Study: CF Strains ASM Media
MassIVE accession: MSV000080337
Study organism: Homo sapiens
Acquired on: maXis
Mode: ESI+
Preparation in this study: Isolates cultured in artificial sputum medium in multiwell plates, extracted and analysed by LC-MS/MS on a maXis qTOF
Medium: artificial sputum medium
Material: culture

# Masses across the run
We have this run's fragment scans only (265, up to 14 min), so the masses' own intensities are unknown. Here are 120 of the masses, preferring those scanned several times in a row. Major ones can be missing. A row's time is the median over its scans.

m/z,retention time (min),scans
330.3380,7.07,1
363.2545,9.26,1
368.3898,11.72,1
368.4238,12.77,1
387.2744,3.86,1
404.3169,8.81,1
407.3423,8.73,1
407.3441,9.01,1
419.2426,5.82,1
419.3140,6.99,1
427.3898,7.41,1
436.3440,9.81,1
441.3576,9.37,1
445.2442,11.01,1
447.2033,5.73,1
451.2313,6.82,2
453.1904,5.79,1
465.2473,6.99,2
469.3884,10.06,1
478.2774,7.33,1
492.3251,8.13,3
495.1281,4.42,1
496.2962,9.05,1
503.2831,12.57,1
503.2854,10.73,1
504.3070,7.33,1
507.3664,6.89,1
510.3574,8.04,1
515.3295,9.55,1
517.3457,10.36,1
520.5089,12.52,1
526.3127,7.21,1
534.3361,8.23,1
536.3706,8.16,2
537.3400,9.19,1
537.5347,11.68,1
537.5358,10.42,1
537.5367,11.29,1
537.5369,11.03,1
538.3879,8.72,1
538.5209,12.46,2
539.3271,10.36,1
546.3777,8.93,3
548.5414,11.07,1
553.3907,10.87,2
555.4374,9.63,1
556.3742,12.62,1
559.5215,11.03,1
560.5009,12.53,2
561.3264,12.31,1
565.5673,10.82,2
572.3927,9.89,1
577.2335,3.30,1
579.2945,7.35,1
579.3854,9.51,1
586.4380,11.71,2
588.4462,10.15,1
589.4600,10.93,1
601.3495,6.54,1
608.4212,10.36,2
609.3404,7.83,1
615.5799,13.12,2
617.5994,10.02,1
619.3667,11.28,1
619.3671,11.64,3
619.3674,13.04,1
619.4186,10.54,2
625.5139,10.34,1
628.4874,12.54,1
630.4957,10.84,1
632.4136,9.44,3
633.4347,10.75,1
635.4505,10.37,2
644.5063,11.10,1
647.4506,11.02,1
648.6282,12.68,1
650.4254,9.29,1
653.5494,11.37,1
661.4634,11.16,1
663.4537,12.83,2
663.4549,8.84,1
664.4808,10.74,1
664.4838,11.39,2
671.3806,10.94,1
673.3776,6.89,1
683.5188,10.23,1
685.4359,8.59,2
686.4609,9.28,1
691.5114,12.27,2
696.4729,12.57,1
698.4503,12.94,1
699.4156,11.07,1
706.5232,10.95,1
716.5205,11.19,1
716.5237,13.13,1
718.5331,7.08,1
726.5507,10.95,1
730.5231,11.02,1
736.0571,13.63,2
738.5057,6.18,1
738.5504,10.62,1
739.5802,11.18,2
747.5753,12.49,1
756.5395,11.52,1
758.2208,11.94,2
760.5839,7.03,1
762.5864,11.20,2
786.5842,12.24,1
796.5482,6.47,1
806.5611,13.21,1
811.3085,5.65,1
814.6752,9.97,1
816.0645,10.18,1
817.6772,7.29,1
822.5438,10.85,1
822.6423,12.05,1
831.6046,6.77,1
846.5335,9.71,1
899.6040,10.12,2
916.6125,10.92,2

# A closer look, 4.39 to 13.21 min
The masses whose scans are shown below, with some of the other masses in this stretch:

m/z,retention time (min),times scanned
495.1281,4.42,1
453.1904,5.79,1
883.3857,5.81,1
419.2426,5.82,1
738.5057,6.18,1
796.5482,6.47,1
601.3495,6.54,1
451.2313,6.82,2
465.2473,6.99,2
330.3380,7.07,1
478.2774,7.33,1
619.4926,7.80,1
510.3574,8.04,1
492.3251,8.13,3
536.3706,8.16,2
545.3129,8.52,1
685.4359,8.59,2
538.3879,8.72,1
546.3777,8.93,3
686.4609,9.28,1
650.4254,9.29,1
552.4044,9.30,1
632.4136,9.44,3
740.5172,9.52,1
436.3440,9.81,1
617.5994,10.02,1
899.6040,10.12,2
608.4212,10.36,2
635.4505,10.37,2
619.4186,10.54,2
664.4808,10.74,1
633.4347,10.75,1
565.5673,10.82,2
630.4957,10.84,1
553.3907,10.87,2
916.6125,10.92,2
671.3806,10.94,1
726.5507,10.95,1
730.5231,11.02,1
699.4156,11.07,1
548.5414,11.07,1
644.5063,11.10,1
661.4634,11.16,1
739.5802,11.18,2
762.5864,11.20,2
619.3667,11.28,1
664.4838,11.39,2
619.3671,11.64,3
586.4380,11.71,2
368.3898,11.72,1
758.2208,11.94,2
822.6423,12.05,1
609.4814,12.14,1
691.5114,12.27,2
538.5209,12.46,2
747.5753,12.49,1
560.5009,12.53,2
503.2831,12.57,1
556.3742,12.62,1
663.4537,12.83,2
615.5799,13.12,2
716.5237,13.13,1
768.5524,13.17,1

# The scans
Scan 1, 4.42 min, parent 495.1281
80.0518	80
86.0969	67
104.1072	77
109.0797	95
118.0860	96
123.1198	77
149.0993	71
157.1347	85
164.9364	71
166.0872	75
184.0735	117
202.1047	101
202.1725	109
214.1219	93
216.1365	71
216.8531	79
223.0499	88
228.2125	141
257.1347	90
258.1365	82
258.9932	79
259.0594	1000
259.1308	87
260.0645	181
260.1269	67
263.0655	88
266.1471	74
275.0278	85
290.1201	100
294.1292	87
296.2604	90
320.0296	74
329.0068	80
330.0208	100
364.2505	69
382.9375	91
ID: By mass alone: 157.1347 C8H17N2O+, 118.0860 C5H12NO2+, 104.1072 C5H14NO+, 86.0969 C5H12N+.

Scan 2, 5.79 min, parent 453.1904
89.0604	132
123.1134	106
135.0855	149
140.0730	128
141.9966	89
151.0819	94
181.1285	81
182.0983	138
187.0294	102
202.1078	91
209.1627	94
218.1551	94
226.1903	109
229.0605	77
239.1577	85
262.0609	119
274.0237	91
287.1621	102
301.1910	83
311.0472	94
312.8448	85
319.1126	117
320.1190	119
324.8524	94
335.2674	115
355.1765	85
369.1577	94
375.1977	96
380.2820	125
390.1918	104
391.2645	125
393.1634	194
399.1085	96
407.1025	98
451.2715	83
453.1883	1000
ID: Ion formula probably C24H30NaO7+. A better scan would help confirm this.

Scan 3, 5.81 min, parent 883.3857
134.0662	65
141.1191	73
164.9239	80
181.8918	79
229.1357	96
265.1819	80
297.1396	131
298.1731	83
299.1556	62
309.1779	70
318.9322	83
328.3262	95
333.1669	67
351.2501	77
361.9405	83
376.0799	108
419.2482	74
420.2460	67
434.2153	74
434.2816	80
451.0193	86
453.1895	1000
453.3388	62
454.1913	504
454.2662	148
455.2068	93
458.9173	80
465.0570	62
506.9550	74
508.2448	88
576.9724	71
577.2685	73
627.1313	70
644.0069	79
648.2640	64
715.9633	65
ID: Ion formula probably C48H49F2N10O5+.

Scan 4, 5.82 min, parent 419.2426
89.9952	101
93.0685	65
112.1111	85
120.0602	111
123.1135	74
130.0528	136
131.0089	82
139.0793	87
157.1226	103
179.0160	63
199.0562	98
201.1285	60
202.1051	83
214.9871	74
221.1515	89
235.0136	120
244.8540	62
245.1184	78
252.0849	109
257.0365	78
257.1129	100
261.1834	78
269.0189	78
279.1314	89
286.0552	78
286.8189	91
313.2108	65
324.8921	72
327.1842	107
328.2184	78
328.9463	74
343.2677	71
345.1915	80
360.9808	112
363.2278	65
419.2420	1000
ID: Ion formula probably C22H36NaO6+. Another ion of the same compound would help confirm this.

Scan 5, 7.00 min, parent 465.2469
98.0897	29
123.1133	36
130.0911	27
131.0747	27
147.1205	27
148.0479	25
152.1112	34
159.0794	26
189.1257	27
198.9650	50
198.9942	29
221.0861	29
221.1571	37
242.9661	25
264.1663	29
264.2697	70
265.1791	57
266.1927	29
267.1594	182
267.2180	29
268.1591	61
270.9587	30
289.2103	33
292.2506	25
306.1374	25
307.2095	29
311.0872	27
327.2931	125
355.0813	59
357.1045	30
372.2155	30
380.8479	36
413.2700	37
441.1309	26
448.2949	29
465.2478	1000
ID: Unassigned.

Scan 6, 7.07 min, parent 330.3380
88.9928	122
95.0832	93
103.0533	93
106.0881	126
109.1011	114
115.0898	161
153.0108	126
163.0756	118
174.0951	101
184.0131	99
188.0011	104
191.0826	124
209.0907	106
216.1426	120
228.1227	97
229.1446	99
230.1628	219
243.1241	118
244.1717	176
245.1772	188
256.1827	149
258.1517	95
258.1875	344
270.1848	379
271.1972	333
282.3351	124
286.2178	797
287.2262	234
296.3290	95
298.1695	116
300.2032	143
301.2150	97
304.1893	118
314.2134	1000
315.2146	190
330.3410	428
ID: Mass differences fit CH4S to 282.3351. By mass alone: 109.1011 C8H13+.

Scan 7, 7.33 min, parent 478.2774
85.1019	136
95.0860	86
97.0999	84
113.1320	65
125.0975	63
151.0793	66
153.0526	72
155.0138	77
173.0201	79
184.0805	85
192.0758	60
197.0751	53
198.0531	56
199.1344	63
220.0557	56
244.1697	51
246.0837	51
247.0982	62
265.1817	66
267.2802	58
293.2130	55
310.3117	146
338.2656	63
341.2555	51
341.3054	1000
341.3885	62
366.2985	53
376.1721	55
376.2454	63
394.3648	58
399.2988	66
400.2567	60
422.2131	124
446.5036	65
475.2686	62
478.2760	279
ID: Mass differences fit C4H8 to 422.2131. By mass alone: 125.0975 C8H13O+, 113.1320 C8H17+, 97.0999 C7H13+, 95.0860 C7H11+, 85.1019 C6H13+. Formula candidates: C24H41NNaO7+ 0.14.

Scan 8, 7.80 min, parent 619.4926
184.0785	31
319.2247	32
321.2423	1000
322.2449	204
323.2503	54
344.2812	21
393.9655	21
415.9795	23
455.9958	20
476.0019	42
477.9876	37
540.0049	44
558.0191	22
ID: Ion formula C36H68NaO6+; adduct and structure open.

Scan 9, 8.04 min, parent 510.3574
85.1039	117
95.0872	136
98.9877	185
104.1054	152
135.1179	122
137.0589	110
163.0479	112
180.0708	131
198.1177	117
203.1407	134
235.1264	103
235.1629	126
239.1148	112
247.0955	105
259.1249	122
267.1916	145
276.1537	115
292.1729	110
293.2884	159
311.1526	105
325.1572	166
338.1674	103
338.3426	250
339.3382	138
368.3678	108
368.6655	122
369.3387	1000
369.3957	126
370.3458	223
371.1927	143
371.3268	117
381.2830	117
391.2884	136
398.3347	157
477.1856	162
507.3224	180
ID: Level 3: LPE 20:0 | C25H52NO7P | [M+H]+.
Peaks: 369.3387: C23H45O3+ | 338.3426: C22H44NO+ | 137.0589: C8H9O2+ | 135.1179: C10H15+

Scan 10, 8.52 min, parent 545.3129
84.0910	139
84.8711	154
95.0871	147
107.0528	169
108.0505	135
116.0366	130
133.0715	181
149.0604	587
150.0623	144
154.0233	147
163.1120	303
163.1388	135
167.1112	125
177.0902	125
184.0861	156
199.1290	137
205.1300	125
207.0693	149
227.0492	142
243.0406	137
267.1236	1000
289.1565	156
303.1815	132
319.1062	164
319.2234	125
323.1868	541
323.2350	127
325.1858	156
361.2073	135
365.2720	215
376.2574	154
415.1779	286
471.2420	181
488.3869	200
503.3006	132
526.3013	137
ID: Ion formula probably C31H45O8+.

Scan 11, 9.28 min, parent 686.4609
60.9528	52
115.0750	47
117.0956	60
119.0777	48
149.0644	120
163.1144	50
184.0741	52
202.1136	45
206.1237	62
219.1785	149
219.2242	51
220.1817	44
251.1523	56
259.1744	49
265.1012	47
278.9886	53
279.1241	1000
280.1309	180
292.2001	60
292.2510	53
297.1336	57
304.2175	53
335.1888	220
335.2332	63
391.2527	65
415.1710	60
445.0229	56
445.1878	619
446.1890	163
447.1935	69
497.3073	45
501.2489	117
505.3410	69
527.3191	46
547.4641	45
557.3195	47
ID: Ion formula C40H64NO8+; adduct and structure open. Class: Benzene and substituted derivatives.
Peaks: 501.2489: C28H37O8+ | 497.3073: C27H45O8+ | 445.1878: C24H29O8+ | 297.1336: C15H21O6+ | 279.1241: C15H19O5+ | 265.1012: C21H13+ | 115.0750: C6H11O2+

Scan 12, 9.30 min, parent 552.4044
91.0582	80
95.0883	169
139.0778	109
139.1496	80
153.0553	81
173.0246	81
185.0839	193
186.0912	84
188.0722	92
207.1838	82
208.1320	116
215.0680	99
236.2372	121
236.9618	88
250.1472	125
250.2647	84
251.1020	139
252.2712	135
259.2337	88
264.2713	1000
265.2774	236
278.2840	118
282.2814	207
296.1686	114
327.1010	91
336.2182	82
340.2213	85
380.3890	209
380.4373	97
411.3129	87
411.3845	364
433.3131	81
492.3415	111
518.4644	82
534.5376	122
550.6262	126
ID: LPE 23:0, C28H58NO7P, [M+H]+; lysophosphatidylethanolamine by its class-specific fragments.
Peaks: 492.3415: C25H51NO6P+ loss of C3H8O | 411.3845: C26H51O3+ | 380.3890: C25H50NO+ | 282.2814: C18H36NO+ | 278.2840: C19H36N+ | 236.2372: C16H30N+ | 215.0680: C6H16O6P+ | 208.1320: C12H18NO2+ | 188.0722: C11H10NO2+ | 186.0912: C12H12NO+ | 153.0553: C8H9O3+

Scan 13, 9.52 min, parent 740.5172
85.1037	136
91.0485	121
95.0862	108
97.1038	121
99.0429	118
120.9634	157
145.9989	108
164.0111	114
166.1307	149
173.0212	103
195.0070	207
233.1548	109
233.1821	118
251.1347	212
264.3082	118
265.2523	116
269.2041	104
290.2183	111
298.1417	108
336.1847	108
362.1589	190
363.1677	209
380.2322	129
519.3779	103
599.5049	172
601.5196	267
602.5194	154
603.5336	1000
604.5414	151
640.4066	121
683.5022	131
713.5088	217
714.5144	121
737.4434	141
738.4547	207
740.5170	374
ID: Ion formula probably C39H76NNaO8P+. A better scan would help confirm this.
Peaks: 740.5170: C39H76NNaO8P+ (precursor) | 713.5088: C38H75NaO8P+ loss of HCN | 604.5414: C35H75NO4P+ | 603.5336: C37H72NaO4+ | 602.5194: C38H68NO4+ | 233.1548: C15H21O2+ | 95.0862: C7H11+

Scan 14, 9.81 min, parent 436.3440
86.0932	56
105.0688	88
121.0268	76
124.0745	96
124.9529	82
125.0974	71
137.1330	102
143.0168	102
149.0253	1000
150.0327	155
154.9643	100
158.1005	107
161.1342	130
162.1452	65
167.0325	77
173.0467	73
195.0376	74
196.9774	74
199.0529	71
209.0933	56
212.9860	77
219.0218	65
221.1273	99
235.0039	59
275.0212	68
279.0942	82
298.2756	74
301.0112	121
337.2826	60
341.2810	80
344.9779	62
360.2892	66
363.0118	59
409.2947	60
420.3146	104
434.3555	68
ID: Ion formula probably C26H46NO4+.

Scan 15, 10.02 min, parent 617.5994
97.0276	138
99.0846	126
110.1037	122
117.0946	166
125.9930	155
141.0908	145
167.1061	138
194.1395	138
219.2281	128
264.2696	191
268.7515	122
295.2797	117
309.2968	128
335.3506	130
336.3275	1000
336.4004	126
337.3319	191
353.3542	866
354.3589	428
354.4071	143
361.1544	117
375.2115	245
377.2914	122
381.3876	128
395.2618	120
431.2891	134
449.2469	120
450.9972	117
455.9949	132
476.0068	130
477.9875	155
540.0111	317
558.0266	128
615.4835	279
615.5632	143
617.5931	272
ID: Formula candidates: C40H77N2O2+ 0.38.

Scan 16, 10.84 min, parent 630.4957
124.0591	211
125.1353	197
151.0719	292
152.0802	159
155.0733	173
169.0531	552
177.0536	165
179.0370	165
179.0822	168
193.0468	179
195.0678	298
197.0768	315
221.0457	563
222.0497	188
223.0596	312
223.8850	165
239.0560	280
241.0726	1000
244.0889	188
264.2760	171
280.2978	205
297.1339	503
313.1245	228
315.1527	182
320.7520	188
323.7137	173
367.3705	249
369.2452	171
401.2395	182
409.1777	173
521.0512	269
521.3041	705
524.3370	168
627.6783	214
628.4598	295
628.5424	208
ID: Ion formula probably C35H68NO8+.

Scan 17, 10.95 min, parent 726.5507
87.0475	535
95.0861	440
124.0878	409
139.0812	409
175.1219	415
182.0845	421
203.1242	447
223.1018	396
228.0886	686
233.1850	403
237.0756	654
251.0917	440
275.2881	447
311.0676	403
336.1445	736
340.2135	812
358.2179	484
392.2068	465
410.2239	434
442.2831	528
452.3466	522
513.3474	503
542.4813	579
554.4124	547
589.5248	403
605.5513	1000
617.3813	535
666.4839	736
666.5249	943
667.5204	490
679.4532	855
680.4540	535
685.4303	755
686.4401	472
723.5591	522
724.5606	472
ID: Ion formula probably C41H76NO9+.

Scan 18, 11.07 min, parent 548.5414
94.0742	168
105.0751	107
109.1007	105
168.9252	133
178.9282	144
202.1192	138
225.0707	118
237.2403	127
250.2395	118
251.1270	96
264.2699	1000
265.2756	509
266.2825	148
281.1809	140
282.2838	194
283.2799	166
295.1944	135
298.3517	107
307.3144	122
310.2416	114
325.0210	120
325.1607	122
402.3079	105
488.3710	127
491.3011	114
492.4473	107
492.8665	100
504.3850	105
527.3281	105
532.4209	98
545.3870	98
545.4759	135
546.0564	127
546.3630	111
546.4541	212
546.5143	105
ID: Cer 18:1;O2/18:0, C36H71NO3, [M+H-H2O]+; ceramide by its class-specific fragments. Double-bond positions are not determined.
Peaks: 266.2825: C18H36N+ | 264.2699: C18H34N+ | 109.1007: C8H13+

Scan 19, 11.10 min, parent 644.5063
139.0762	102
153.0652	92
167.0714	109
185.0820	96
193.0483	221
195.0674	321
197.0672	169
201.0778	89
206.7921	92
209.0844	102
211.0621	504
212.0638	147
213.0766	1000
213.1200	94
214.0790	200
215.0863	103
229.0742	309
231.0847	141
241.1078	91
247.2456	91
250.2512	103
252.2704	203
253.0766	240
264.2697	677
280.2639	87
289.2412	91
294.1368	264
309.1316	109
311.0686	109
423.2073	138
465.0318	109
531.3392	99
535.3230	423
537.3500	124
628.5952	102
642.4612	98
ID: hexosylceramide; HexCer 18:1;O2/12:0; C36H69NO8; [M+H]+.
Peaks: 309.1316: C16H21O6+ | 280.2639: C18H34NO+ | 264.2697: C18H34N+ | 252.2704: C17H34N+ | 250.2512: C17H32N+ | 241.1078: C12H17O5+ | 231.0847: C10H15O6+ | 215.0863: C17H11+ | 213.0766: C10H13O5+ | 197.0672: C6H13O7+ | 193.0483: C10H9O4+ | 185.0820: C9H13O4+ | 167.0714: C9H11O3+ | 139.0762: C8H11O2+

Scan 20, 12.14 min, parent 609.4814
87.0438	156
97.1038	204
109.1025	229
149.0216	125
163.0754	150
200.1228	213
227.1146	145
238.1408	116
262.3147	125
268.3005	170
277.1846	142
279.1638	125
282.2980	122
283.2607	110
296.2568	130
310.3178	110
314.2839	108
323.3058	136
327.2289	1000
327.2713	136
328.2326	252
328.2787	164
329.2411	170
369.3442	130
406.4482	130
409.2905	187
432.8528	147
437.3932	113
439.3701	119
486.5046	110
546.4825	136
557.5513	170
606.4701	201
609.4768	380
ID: By mass alone: 109.1025 C8H13+, 87.0438 C4H7O2+.

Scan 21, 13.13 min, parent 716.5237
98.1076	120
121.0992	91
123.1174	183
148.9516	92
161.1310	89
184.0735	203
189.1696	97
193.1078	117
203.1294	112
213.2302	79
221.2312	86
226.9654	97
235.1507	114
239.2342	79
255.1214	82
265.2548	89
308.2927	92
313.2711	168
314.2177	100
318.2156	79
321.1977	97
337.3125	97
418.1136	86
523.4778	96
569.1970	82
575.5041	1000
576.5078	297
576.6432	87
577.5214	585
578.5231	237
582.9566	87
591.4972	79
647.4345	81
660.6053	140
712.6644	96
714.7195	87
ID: Ion formula C39H75NO8P+; adduct and structure open. Class: Glycerophospholipids.
Peaks: 591.4972: C37H67O5+ | 577.5214: C37H69O4+ | 575.5041: C37H67O4+ | 337.3125: C22H41O2+ | 308.2927: C20H38NO+ | 265.2548: C18H33O+ | 255.1214: C13H19O5+ | 203.1294: C10H19O4+ | 193.1078: C8H17O5+ | 184.0735: C5H15NO4P+ | 123.1174: C9H15+

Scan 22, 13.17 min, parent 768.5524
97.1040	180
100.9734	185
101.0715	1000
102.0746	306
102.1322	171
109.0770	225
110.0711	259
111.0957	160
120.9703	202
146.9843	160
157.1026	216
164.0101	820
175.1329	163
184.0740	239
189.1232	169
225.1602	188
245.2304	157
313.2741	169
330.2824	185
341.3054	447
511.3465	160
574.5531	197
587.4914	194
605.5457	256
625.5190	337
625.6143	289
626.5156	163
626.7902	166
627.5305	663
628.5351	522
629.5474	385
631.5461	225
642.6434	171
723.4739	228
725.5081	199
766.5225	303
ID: Ion formula probably C43H79NO8P+.
Peaks: 725.5081: C41H74O8P+ loss of C2H5N | 574.5531: C38H72NO2+ | 341.3054: C21H41O3+ | 313.2741: C19H37O3+ | 225.1602: C10H26O3P+ | 184.0740: C5H15NO4P+ | 175.1329: C9H19O3+ | 164.0101: C4H7NO4P+ | 157.1026: C12H13+ | 146.9843: C4H4O4P+

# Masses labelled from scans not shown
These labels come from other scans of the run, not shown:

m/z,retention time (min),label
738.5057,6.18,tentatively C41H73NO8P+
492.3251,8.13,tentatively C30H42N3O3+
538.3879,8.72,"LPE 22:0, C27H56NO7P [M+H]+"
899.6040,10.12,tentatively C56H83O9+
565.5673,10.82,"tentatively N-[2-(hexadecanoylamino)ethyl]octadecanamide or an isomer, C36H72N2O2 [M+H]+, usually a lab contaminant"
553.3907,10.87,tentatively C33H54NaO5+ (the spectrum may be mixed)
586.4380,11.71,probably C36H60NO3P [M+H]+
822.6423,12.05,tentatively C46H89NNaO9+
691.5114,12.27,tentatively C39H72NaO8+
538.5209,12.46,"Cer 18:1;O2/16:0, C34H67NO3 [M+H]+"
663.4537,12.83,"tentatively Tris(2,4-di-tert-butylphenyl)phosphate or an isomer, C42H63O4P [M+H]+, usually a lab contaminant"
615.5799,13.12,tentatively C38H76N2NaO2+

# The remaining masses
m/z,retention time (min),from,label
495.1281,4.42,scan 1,no label
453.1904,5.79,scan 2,tentatively C24H30NaO7+
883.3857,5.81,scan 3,tentatively C48H49F2N10O5+
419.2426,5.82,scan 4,tentatively C22H36NaO6+
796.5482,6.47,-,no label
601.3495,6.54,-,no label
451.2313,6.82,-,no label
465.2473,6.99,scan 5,no label
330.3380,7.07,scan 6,no label
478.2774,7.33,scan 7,no label
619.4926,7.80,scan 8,C36H68NaO6+
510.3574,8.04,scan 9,"LPE 20:0, C25H52NO7P [M+H]+"
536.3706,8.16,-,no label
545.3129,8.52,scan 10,tentatively C31H45O8+
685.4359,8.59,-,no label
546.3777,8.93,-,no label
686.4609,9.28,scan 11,C40H64NO8+
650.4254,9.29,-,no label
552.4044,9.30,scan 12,"LPE 23:0, C28H58NO7P [M+H]+"
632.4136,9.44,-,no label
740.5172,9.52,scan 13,tentatively C39H76NNaO8P+
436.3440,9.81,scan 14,tentatively C26H46NO4+
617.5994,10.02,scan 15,no label
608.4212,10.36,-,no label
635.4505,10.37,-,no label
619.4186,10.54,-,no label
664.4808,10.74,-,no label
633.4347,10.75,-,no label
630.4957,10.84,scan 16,tentatively C35H68NO8+
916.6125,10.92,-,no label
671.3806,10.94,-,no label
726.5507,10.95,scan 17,tentatively C41H76NO9+
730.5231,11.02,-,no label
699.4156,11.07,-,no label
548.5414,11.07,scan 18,"Cer 18:1;O2/18:0, C36H71NO3 [M+H-H2O]+"
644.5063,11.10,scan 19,"HexCer 18:1;O2/12:0, C36H69NO8 [M+H]+"
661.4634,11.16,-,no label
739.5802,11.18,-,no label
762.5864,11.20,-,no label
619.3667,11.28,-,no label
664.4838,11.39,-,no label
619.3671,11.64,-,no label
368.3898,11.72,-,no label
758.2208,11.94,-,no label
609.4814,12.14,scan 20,no label
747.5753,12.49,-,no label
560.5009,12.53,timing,probably [M+Na]+ of the molecule that gives 538.5209 (Cer 18:1;O2/16:0)
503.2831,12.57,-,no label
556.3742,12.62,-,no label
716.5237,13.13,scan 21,C39H75NO8P+
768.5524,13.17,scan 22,tentatively C43H79NO8P+

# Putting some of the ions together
- At 12.46 min, 2 masses probably come from one molecule, Cer 18:1;O2/16:0 (C34H67NO3): 538.5209 [M+H]+ and 560.5009 [M+Na]+.